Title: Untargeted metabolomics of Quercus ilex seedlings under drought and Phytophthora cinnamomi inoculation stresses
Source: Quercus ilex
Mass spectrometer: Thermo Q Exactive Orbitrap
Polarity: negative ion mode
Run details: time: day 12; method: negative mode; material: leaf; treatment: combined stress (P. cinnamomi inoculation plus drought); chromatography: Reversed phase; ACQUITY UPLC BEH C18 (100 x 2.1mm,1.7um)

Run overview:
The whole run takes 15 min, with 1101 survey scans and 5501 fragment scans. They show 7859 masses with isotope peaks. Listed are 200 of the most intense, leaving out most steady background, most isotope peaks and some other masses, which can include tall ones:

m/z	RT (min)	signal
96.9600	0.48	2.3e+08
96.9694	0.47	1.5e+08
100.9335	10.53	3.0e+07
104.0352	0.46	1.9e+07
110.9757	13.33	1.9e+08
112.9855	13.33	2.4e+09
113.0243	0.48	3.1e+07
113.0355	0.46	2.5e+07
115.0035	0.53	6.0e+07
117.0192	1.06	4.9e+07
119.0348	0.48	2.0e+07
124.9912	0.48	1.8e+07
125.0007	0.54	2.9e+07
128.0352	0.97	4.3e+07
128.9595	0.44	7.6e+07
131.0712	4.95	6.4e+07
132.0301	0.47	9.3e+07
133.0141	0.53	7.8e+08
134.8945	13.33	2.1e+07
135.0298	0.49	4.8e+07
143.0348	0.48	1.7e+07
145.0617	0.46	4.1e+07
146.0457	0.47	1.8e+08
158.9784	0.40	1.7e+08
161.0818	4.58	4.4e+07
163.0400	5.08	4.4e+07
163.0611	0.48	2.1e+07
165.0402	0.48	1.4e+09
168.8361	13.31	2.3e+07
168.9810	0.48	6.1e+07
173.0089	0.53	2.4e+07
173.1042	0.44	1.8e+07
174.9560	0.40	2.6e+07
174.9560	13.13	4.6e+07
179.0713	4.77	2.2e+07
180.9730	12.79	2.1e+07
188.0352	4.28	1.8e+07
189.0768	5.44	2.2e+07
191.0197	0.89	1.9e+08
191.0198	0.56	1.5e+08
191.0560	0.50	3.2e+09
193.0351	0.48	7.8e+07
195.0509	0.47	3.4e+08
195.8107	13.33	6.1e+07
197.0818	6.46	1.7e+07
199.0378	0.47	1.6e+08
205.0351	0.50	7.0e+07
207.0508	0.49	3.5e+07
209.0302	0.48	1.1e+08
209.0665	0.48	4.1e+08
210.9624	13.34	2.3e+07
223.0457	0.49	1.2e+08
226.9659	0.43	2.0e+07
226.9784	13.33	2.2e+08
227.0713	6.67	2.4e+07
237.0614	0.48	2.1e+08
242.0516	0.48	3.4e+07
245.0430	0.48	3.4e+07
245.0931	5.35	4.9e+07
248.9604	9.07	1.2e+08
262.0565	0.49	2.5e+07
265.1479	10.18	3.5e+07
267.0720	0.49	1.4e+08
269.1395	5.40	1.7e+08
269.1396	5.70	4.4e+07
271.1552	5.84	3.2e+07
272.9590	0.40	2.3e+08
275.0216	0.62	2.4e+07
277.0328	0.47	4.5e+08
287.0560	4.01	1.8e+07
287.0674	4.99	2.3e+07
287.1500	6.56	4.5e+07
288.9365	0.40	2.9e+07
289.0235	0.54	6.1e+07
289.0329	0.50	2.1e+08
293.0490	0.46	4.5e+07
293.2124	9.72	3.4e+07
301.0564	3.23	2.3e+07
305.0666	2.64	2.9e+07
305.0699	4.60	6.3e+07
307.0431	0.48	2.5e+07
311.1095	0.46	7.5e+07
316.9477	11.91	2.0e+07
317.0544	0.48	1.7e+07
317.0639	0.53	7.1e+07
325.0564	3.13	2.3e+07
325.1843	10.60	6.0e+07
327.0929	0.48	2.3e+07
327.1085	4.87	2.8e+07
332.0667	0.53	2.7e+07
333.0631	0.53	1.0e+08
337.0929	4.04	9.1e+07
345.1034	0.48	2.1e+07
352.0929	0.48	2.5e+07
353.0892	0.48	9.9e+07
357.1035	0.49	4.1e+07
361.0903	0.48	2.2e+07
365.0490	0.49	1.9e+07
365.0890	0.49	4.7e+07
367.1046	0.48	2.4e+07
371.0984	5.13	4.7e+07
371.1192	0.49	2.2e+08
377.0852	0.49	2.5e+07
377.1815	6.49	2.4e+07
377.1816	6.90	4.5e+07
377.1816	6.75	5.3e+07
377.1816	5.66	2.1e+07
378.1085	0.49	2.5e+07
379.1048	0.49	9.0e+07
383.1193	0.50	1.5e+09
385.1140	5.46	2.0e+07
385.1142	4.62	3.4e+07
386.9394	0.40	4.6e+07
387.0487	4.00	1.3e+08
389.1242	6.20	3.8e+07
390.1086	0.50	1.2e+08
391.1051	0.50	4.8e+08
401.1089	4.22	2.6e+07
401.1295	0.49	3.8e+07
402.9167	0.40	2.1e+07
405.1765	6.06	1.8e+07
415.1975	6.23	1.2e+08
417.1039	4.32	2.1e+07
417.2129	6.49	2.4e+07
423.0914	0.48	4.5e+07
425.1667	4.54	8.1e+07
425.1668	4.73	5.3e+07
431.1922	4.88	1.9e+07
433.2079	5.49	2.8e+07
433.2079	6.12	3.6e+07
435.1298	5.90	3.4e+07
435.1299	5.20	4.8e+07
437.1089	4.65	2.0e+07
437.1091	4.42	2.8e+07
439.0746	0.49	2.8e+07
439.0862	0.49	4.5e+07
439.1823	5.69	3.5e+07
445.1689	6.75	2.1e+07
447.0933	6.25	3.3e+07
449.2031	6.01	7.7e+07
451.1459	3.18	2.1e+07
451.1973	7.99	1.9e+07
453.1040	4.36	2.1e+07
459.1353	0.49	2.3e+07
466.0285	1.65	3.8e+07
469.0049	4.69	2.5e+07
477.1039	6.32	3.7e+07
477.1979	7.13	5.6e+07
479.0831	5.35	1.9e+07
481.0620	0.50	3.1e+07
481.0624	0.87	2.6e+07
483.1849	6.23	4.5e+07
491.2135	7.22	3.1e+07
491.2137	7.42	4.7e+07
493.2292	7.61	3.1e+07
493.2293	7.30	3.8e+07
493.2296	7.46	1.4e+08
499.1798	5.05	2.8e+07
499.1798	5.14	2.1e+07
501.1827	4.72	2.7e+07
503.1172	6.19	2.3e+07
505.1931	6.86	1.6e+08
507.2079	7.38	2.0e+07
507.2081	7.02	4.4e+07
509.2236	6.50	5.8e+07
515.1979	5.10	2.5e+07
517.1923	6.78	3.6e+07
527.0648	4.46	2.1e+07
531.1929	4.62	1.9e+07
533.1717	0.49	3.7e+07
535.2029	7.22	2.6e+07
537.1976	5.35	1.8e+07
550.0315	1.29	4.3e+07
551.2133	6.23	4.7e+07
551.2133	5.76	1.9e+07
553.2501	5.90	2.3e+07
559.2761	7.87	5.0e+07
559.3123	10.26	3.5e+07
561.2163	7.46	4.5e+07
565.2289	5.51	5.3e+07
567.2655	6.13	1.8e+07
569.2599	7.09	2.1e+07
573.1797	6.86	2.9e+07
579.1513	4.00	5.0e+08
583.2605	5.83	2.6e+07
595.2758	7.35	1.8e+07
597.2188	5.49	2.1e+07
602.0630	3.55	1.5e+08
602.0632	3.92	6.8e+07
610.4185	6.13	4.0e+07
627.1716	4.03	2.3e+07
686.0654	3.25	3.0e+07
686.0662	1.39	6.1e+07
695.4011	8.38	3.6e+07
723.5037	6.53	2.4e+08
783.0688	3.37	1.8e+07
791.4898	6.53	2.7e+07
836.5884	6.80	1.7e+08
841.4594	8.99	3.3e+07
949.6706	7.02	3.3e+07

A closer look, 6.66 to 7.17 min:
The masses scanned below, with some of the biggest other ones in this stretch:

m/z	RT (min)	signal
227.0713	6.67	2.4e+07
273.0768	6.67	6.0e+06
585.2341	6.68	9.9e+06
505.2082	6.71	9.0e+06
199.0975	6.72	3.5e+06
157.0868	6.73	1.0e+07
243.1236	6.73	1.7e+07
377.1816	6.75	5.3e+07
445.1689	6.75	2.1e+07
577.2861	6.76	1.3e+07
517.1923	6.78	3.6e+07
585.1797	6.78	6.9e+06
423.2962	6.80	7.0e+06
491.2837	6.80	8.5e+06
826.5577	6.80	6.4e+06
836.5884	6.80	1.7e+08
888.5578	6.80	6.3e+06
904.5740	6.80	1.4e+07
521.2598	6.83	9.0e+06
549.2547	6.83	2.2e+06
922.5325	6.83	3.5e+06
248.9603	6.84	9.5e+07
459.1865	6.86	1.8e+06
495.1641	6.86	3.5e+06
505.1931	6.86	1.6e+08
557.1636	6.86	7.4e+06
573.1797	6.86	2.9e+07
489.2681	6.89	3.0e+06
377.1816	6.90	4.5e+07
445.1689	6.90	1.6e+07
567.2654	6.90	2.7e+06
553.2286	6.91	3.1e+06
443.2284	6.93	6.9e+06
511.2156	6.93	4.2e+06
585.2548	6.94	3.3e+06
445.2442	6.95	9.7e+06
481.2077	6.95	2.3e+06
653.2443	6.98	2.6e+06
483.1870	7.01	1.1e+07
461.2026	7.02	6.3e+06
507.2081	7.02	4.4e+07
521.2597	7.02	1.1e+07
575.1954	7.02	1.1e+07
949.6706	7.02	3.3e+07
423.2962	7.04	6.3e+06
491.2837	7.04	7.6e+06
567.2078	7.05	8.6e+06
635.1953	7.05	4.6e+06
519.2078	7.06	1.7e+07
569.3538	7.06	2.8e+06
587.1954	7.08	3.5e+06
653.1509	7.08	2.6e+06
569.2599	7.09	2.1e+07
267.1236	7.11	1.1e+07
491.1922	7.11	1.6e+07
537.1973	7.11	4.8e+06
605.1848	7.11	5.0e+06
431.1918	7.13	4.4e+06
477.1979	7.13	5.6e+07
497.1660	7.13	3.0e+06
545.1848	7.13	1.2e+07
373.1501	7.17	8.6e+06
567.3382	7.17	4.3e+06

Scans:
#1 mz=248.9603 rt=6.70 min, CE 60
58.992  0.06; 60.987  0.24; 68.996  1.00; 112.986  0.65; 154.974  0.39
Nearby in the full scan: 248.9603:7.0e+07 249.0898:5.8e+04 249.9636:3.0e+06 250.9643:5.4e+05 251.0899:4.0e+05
Likely inorganic or metal-containing ion. Estimated probability 0.80.

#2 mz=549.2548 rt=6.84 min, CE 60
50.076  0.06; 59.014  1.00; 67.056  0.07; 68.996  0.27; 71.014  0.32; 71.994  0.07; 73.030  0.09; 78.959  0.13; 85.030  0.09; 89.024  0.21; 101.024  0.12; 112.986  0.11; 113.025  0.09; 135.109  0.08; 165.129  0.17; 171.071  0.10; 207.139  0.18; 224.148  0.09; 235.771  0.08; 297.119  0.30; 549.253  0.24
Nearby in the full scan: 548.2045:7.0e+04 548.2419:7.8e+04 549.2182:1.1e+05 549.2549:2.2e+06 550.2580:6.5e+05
Ion C25H41O13-, likely [M-H]- of C25H42O13; structure open. Estimated probability 0.94.
Fragment ions: 549.253 = C25H41O13- (precursor); 297.119 = C11H21O9-; 207.139 = C13H19O2-; 165.129 = C11H17O-; 113.025 = C5H5O3-; 101.024 = C4H5O3-; 89.024 = C3H5O3-; 85.030 = C4H5O2-; 73.030 = C3H5O2-; 71.014 = C3H3O2-; 67.056 = C5H7-; 59.014 = C2H3O2-

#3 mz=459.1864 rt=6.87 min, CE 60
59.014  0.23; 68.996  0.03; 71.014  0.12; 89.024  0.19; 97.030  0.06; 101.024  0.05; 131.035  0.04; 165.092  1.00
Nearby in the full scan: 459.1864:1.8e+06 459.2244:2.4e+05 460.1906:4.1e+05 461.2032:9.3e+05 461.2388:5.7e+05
Ion C21H31O11-, likely [M-H]- of C21H32O11; structure open. Estimated probability 0.93.
Fragment ions: 165.092 = C10H13O2-; 131.035 = C5H7O4-; 101.024 = C4H5O3-; 97.030 = C5H5O2-; 89.024 = C3H5O3-; 71.014 = C3H3O2-; 59.014 = C2H3O2-

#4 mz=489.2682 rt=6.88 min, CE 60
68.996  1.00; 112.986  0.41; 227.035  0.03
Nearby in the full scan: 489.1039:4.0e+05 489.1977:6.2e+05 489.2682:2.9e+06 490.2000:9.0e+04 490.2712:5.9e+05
Ion formula probably C22H42NaO10-. Another ion of the same compound would help confirm this. Estimated probability 0.81.
Fragment ions: 112.986 = C2H2NaO4-; 68.996 = CH2NaO2-

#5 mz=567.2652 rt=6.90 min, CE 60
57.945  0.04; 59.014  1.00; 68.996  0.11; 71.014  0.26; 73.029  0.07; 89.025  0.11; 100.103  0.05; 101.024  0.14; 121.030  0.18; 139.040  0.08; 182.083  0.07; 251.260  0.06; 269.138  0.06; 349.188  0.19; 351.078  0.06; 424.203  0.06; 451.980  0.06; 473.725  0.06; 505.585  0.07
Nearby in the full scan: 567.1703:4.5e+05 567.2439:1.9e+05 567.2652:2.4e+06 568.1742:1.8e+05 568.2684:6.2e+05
Ion formula probably C25H43O14-. Estimated probability 0.79.
Fragment ions: 351.078 = C9H19O14-; 139.040 = C7H7O3-; 121.030 = C7H5O2-; 101.024 = C4H5O3-; 89.025 = C3H5O3-; 73.029 = C3H5O2-; 71.014 = C3H3O2-; 59.014 = C2H3O2-

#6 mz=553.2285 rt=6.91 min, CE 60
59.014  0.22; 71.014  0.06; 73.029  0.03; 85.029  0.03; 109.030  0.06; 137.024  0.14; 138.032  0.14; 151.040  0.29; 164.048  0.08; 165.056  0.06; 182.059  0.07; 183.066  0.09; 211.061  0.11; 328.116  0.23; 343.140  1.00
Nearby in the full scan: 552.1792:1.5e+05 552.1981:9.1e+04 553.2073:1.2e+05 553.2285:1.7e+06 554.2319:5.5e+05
The ion is C27H37O12-. Estimated probability 0.93.
Fragment ions: 343.140 = C16H23O8-; 328.116 = C15H20O8-•; 211.061 = C10H11O5-; 183.066 = C9H11O4-; 165.056 = C9H9O3-; 151.040 = C8H7O3-; 138.032 = C7H6O3-•; 137.024 = C7H5O3-; 109.030 = C6H5O2-; 71.014 = C3H3O2-; 59.014 = C2H3O2-

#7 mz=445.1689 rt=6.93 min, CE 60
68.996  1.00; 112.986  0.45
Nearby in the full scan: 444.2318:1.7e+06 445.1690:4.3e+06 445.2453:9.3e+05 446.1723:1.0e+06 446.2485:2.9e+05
The ion is C18H30NaO11-. Another ion of the same compound would help confirm this. Estimated probability 0.96.
Fragment ions: 112.986 = C2H2NaO4-; 68.996 = CH2NaO2-

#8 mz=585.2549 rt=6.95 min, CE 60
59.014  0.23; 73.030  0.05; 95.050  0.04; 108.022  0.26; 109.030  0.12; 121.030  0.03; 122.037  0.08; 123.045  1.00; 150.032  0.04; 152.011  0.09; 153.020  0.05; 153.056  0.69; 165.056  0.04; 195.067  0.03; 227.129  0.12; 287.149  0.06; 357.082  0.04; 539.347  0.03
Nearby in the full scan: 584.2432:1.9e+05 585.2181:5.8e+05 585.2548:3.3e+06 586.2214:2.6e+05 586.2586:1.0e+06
Ion formula probably C28H41O13-. Estimated probability 0.63.
Fragment ions: 227.129 = C12H19O4-; 153.056 = C8H9O3-; 153.020 = C7H5O4-; 123.045 = C7H7O2-; 109.030 = C6H5O2-; 108.022 = C6H4O2-•; 95.050 = C6H7O-; 73.030 = C3H5O2-; 59.014 = C2H3O2-

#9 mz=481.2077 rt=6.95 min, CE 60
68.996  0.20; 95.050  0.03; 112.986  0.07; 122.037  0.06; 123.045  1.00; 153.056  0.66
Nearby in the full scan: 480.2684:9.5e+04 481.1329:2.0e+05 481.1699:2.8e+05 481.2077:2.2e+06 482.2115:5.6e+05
The ion is C24H33O10-. Estimated probability 0.99.
Fragment ions: 153.056 = C8H9O3-; 123.045 = C7H7O2-

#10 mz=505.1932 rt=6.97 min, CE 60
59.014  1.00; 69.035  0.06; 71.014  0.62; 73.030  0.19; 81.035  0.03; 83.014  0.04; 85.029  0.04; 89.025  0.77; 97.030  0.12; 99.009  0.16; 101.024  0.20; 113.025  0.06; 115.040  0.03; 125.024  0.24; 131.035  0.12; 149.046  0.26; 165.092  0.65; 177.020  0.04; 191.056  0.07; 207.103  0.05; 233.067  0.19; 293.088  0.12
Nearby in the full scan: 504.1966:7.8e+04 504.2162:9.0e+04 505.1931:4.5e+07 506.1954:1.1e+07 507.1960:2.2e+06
Appears at about the same time as scan 3, and together they fit one molecule, C21H32O11, as [M-H]- there and [M+HCOO]- here. So this ion is probably C22H33O13-.
Fragment ions: 293.088 = C11H17O9-; 233.067 = C9H13O7-; 207.103 = C12H15O3-; 191.056 = C7H11O6-; 177.020 = C9H5O4-; 165.092 = C10H13O2-; 149.046 = C5H9O5-; 131.035 = C5H7O4-; 125.024 = C6H5O3-; 113.025 = C5H5O3-; 101.024 = C4H5O3-; 99.009 = C4H3O3-; 97.030 = C5H5O2-; 89.025 = C3H5O3-; 85.029 = C4H5O2-; 83.014 = C4H3O2-; 73.030 = C3H5O2-; 71.014 = C3H3O2-; 69.035 = C4H5O-; 59.014 = C2H3O2-
Candidates for C21H32O11 [M+HCOO]-, with the chance of each: 20% C=C(C)C1CC=C(C(=O)OC2OC(COC3OCC(O)C(O)C3O)C(O)C(O)C2O)CC1; 6% CC1(C)C2CC=C(C(=O)OC3OC(COC4OCC(O)C(O)C4O)C(O)C(O)C3O)C1C2; 5% CC(CCc1ccc(O)cc1)OC1OC(COC2OCC(O)C(O)C2O)C(O)C(O)C1O; 69% none of these

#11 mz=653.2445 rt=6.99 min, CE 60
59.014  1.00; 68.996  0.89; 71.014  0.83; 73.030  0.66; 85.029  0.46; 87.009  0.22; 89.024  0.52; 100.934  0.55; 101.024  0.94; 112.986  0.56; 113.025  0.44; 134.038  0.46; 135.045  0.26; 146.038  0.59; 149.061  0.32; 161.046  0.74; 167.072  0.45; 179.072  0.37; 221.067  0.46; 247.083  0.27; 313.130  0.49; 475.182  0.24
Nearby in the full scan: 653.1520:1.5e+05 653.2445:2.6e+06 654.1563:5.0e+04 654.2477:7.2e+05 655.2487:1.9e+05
Ion C31H41O15-, likely [M-H]- of C31H42O15; structure open. Estimated probability 0.77.
Fragment ions: 475.182 = C21H31O12-; 313.130 = C15H21O7-; 247.083 = C10H15O7-; 221.067 = C8H13O7-; 179.072 = C10H11O3-; 167.072 = C9H11O3-; 161.046 = C6H9O5-; 149.061 = C9H9O2-; 146.038 = C9H6O2-•; 135.045 = C8H7O2-; 134.038 = C8H6O2-•; 113.025 = C5H5O3-; 101.024 = C4H5O3-; 89.024 = C3H5O3-; 87.009 = C3H3O3-; 85.029 = C4H5O2-; 73.030 = C3H5O2-; 71.014 = C3H3O2-; 59.014 = C2H3O2-

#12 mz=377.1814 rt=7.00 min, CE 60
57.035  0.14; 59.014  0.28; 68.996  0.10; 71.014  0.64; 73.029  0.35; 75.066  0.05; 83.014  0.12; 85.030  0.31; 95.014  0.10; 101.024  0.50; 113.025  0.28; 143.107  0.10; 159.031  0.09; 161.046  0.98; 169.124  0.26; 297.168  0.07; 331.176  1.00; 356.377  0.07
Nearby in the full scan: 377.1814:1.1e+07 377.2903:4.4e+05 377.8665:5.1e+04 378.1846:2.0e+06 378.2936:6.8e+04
The ion is C17H29O9-. Estimated probability 1.00.
Fragment ions: 331.176 = C16H27O7- (CH2O2 lost); 169.124 = C10H17O2-; 161.046 = C6H9O5-; 159.031 = C6H7O5-; 143.107 = C8H15O2-; 113.025 = C5H5O3-; 101.024 = C4H5O3-; 95.014 = C5H3O2-; 85.030 = C4H5O2-; 83.014 = C4H3O2-; 73.029 = C3H5O2-; 71.014 = C3H3O2-; 59.014 = C2H3O2-; 57.035 = C3H5O-

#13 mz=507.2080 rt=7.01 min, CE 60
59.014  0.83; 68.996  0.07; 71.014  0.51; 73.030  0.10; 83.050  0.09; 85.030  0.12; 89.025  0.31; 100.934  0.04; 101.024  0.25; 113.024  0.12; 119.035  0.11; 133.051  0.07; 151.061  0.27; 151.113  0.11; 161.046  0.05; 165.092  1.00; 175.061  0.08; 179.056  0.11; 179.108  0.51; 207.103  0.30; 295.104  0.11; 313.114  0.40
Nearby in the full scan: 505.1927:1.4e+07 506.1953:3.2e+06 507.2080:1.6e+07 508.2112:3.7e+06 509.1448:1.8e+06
The ion is C22H35O13-. Estimated probability 0.99.
Fragment ions: 313.114 = C11H21O10-; 295.104 = C11H19O9-; 207.103 = C12H15O3-; 179.108 = C11H15O2-; 179.056 = C6H11O6-; 175.061 = C7H11O5-; 165.092 = C10H13O2-; 161.046 = C6H9O5-; 151.113 = C10H15O-; 151.061 = C5H11O5-; 133.051 = C5H9O4-; 119.035 = C4H7O4-; 113.024 = C5H5O3-; 101.024 = C4H5O3-; 89.025 = C3H5O3-; 85.030 = C4H5O2-; 83.050 = C5H7O-; 73.030 = C3H5O2-; 71.014 = C3H3O2-; 59.014 = C2H3O2-

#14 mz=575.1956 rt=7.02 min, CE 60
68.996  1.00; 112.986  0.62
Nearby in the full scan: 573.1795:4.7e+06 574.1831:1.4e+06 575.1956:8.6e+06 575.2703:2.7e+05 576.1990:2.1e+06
Elutes with scan 13, and the two masses fit one molecule, C21H34O11, as [M+HCOO]- there and [M+HCOO+HCOONa]- here. Going by this scan only: The ion is C23H34F3O13-. Another ion of the same compound would help confirm this. Estimated probability 0.98.
Fragment ions: 112.986 = C2F3O2-; 68.996 = CF3-

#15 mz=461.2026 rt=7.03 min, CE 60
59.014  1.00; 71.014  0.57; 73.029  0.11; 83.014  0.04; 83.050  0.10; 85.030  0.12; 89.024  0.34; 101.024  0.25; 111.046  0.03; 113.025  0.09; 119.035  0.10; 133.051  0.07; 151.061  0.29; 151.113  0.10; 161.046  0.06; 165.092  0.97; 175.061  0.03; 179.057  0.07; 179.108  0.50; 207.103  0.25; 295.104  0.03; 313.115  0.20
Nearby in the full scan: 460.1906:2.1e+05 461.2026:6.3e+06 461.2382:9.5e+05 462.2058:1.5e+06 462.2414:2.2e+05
Comes out with scan 13, and the two masses fit one molecule, C21H34O11, as [M+HCOO]- there and [M-H]- here. So this ion is probably C21H33O11-.
Fragment ions: 313.115 = C11H21O10-; 207.103 = C12H15O3-; 179.108 = C11H15O2-; 179.057 = C6H11O6-; 165.092 = C10H13O2-; 161.046 = C6H9O5-; 151.113 = C10H15O-; 151.061 = C5H11O5-; 133.051 = C5H9O4-; 119.035 = C4H7O4-; 113.025 = C5H5O3-; 101.024 = C4H5O3-; 89.024 = C3H5O3-; 85.030 = C4H5O2-; 83.050 = C5H7O-; 83.014 = C4H3O2-; 73.029 = C3H5O2-; 71.014 = C3H3O2-; 59.014 = C2H3O2-

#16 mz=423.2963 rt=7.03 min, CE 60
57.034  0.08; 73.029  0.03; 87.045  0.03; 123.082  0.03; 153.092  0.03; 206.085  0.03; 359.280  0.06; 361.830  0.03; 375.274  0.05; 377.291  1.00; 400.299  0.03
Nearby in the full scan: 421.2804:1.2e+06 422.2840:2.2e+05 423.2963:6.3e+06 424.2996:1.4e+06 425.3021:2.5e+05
The ion is C21H43O8-. Estimated probability 1.00.
Fragment ions: 377.291 = C20H41O6- (CH2O2 lost); 359.280 = C20H39O5- (CH2O2 + H2O lost); 57.034 = C3H5O-

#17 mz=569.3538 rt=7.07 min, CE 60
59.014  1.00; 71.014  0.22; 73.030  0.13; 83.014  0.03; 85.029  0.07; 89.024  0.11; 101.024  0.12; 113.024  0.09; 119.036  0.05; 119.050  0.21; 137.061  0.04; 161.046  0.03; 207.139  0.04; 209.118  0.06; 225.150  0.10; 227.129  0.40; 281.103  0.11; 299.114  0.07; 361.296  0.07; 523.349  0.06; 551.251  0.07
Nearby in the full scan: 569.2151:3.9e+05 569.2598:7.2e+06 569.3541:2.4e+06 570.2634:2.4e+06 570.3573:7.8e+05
The ion is C27H53O12-. Estimated probability 1.00.
Fragment ions: 523.349 = C26H51O10- (CH2O2 lost); 361.296 = C20H41O5-; 299.114 = C14H19O7-; 281.103 = C14H17O6-; 227.129 = C12H19O4-; 225.150 = C13H21O3-; 209.118 = C12H17O3-; 207.139 = C13H19O2-; 119.050 = C8H7O-; 119.036 = C4H7O4-; 113.024 = C5H5O3-; 101.024 = C4H5O3-; 89.024 = C3H5O3-; 85.029 = C4H5O2-; 73.030 = C3H5O2-; 71.014 = C3H3O2-; 59.014 = C2H3O2-

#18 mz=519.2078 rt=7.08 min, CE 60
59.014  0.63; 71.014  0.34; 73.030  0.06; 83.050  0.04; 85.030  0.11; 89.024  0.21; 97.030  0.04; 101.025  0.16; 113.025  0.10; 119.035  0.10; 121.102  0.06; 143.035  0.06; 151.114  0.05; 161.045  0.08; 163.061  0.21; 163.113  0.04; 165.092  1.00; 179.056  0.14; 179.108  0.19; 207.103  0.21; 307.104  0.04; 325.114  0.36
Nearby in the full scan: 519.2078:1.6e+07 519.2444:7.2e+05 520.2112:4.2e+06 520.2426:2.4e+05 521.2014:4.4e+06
Ion C23H35O13-, likely [M+HCOO]- of C22H34O11; structure open. Estimated probability 0.98.
Fragment ions: 325.114 = C12H21O10-; 307.104 = C12H19O9-; 207.103 = C12H15O3-; 179.108 = C11H15O2-; 179.056 = C6H11O6-; 165.092 = C10H13O2-; 163.061 = C6H11O5-; 161.045 = C6H9O5-; 151.114 = C10H15O-; 143.035 = C6H7O4-; 121.102 = C9H13-; 119.035 = C4H7O4-; 113.025 = C5H5O3-; 101.025 = C4H5O3-; 89.024 = C3H5O3-; 85.030 = C4H5O2-; 83.050 = C5H7O-; 73.030 = C3H5O2-; 71.014 = C3H3O2-; 59.014 = C2H3O2-

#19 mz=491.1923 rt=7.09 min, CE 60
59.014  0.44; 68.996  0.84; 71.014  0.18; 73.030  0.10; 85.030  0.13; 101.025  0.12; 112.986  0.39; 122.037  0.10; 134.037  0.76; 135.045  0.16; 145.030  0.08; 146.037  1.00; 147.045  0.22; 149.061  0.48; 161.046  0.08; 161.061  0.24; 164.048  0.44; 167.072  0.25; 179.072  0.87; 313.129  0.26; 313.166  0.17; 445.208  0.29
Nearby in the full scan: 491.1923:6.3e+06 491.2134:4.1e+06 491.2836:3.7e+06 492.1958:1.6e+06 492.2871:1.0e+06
Tentatively COc1cc(C2Oc3cc(CCCOC4OC(C)C(O)C(O)C4O)ccc3OC2CO)ccc1O or a related isomer (C25H32O10, [M-H]-). Estimated probability 0.51. Class: Lignan glycosides. The spectrum may be mixed.
Fragment ions: 313.166 = C16H25O6-; 313.129 = C15H21O7-; 179.072 = C10H11O3-; 167.072 = C9H11O3-; 164.048 = C9H8O3-•; 161.061 = C10H9O2-; 161.046 = C6H9O5-; 149.061 = C9H9O2-; 147.045 = C9H7O2-; 146.037 = C9H6O2-•; 145.030 = C9H5O2-; 135.045 = C8H7O2-; 134.037 = C8H6O2-•; 101.025 = C4H5O3-; 85.030 = C4H5O2-; 73.030 = C3H5O2-; 71.014 = C3H3O2-; 59.014 = C2H3O2-
Candidates for C25H32O10 [M-H]-, with the chance of each: 12% COc1cc(C2Oc3cc(CCCOC4OC(C)C(O)C(O)C4O)ccc3OC2CO)ccc1O; 7% COc1cc(C2Oc3ccc(CCCOC4OC(C)C(O)C(O)C4O)cc3OC2CO)ccc1O; 81% none of these

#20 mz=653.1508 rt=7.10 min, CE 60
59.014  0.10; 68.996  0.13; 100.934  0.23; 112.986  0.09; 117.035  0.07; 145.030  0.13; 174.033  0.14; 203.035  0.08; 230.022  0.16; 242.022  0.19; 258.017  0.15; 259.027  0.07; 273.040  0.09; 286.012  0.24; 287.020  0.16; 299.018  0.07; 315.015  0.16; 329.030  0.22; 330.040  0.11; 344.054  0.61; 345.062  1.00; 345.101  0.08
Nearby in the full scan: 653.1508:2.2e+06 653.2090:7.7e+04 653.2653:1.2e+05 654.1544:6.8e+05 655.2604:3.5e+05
Ion C32H29O15-, likely [M-H]- of C32H30O15; structure open. Estimated probability 0.97. Class: Flavonoids.
Fragment ions: 345.062 = C17H13O8-; 344.054 = C17H12O8-•; 329.030 = C16H9O8-; 273.040 = C14H9O6-; 203.035 = C11H7O4-; 174.033 = C10H6O3-•; 145.030 = C9H5O2-; 117.035 = C8H5O-; 59.014 = C2H3O2-
Candidates for C32H30O15 [M-H]-, with the chance of each: 9% COc1cc(-c2oc3cc(O)cc(O)c3c(=O)c2OC2OC(CO)C(OC(=O)C=Cc3ccc(O)cc3)C(O)C2O)cc(OC)c1O; 8% COc1cc(-c2oc3cc(O)cc(O)c3c(=O)c2OC2OC(COC(=O)C=Cc3ccc(O)cc3)C(O)C(O)C2O)cc(OC)c1O (in silico); 83% none of these

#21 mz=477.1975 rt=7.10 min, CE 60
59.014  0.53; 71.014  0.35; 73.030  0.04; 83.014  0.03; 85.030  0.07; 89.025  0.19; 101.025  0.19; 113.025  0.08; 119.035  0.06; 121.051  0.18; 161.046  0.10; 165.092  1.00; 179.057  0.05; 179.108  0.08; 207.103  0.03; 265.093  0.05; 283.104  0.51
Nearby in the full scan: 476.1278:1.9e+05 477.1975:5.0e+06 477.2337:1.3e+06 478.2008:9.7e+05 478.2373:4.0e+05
The ion is C21H33O12-. Estimated probability 1.00.
Fragment ions: 283.104 = C10H19O9-; 265.093 = C10H17O8-; 179.108 = C11H15O2-; 179.057 = C6H11O6-; 165.092 = C10H13O2-; 161.046 = C6H9O5-; 121.051 = C4H9O4-; 119.035 = C4H7O4-; 113.025 = C5H5O3-; 101.025 = C4H5O3-; 89.025 = C3H5O3-; 85.030 = C4H5O2-; 73.030 = C3H5O2-; 71.014 = C3H3O2-; 59.014 = C2H3O2-

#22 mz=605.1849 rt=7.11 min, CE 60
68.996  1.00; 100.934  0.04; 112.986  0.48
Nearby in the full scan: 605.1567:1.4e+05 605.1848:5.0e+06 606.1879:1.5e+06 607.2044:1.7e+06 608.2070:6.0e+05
Elutes with scan 19, and together they fit one molecule, C25H32O10, as [M-H]- there and [M+CF3COO]- here. So this ion is probably C27H32F3O12-.
Fragment ions: 112.986 = C2F3O2-; 68.996 = CF3-

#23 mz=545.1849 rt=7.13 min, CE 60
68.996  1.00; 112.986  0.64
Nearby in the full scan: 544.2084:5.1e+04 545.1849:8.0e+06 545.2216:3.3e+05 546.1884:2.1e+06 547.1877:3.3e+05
The ion is C22H34NaO14-. Another ion of the same compound would help confirm this. Estimated probability 0.98.
Fragment ions: 112.986 = C2H2NaO4-; 68.996 = CH2NaO2-

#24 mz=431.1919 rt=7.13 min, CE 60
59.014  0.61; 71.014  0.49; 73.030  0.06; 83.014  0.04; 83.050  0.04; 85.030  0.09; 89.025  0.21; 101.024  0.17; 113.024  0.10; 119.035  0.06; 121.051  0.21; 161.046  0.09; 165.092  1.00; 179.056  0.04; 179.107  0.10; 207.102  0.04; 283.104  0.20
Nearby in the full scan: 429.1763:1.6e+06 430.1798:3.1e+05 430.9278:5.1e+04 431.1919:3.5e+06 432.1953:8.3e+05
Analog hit: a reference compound | CC(CCc1ccc(O)cc1)OC1OC(COC2OCC(O)(CO)C2O)C(O)C(O)C1O | [M-H]- | delta -27.9949 | -CO. So [M-H]- of C20H32O10. The formula is firmer than the structure.
Fragment ions: 207.102 = C12H15O3-; 179.107 = C11H15O2-; 165.092 = C10H13O2-; 161.046 = C6H9O5-; 119.035 = C4H7O4-; 113.024 = C5H5O3-; 101.024 = C4H5O3-; 89.025 = C3H5O3-; 85.030 = C4H5O2-; 83.014 = C4H3O2-; 73.030 = C3H5O2-; 71.014 = C3H3O2-; 59.014 = C2H3O2-

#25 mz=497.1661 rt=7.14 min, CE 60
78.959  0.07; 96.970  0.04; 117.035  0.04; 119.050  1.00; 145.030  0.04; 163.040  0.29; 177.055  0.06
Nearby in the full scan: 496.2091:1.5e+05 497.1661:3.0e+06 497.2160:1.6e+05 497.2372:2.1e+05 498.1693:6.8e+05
The ion is C23H29O12-. Estimated probability 0.96.
Fragment ions: 177.055 = C10H9O3-; 163.040 = C9H7O3-; 145.030 = C9H5O2-; 119.050 = C8H7O-; 117.035 = C8H5O-

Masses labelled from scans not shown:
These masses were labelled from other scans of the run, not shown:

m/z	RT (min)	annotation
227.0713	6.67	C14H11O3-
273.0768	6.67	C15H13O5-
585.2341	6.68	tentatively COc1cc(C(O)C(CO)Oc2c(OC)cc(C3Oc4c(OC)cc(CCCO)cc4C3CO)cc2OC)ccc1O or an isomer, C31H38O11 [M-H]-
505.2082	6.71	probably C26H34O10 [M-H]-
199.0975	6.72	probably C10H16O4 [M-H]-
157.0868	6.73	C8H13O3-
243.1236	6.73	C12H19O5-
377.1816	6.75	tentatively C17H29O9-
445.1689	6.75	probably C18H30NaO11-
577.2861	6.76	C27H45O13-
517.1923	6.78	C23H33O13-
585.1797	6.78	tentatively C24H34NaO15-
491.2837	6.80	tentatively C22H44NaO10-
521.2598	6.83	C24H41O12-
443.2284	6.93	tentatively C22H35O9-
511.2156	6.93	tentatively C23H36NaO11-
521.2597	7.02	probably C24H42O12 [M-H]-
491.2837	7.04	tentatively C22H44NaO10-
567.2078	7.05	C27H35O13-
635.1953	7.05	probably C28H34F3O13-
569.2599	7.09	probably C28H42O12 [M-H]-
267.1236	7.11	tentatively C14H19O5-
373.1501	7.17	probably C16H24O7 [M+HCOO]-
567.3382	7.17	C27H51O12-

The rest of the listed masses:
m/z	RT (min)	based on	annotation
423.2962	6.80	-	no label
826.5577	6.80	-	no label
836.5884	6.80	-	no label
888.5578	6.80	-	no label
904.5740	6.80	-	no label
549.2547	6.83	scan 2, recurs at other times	probably C25H42O13 [M-H]- (perhaps background, or a peak's tail)
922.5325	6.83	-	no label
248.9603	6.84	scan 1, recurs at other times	probably an inorganic or metal-containing ion (perhaps background, or a peak's tail)
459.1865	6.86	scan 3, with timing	probably [M-H]- of the molecule that gives 505.1931 (C21H32O11)
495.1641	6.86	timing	probably [M+Cl]- of the molecule that gives 505.1931 (C21H32O11)
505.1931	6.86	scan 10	probably C21H32O11 [M+HCOO]-
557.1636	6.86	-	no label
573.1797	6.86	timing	probably [M+HCOO+HCOONa]- of the molecule that gives 505.1931 (C21H32O11)
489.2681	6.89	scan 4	tentatively C22H42NaO10-
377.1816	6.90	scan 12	C17H29O9-
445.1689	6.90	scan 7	probably C18H30NaO11-
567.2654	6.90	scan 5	tentatively C25H43O14-
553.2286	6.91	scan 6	C27H37O12-
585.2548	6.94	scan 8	tentatively C28H41O13-
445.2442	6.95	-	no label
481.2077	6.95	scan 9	C24H33O10-
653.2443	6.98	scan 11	probably C31H42O15 [M-H]-
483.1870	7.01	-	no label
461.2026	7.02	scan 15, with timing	probably [M-H]- of the molecule that gives 507.2081 (C21H34O11)
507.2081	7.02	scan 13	C22H35O13-, which with 461.2026 fits [M+HCOO]- of C21H34O11
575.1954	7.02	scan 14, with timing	probably C23H34F3O13-, though it may just be [M+HCOO+HCOONa]- of the molecule that gives 507.2081 (C21H34O11)
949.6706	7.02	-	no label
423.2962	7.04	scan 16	C21H43O8-
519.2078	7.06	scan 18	probably C22H34O11 [M+HCOO]-
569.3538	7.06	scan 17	C27H53O12-
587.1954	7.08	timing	probably [M+HCOO+HCOONa]- of the molecule that gives 519.2078 (C22H34O11)
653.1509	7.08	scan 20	probably C32H30O15 [M-H]-
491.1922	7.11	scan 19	tentatively COc1cc(C2Oc3cc(CCCOC4OC(C)C(O)C(O)C4O)ccc3OC2CO)ccc1O or an isomer, C25H32O10 [M-H]- (the spectrum may be mixed)
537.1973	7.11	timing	probably [M+HCOO]- of the molecule that gives 491.1922 (C25H32O10)
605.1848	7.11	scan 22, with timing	probably [M+CF3COO]- of the molecule that gives 491.1922 (C25H32O10)
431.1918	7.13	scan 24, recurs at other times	probably C20H32O10 [M-H]- (perhaps background, or a peak's tail)
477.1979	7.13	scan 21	C21H33O12-
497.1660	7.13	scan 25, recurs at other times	C23H29O12- (perhaps background, or a peak's tail)
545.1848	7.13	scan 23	probably C22H34NaO14-

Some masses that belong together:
- At 6.86 min, 4 masses probably come from one molecule, C21H32O11: 505.1931 [M+HCOO]-, 459.1865 [M-H]-, 495.1641 [M+Cl]- and 573.1797 [M+HCOO+HCOONa]-.
- At 7.02 min, 2 masses probably come from one molecule, C21H34O11: 507.2081 [M+HCOO]- and 461.2026 [M-H]-.
- At 7.06 min, 2 masses probably come from one molecule, C22H34O11: 519.2078 [M+HCOO]- and 587.1954 [M+HCOO+HCOONa]-.
- At 7.11 min, 3 masses probably come from one molecule, tentatively COc1cc(C2Oc3cc(CCCOC4OC(C)C(O)C(O)C4O)ccc3OC2CO)ccc1O or an isomer (C25H32O10): 491.1922 [M-H]-, 537.1973 [M+HCOO]- and 605.1848 [M+CF3COO]-.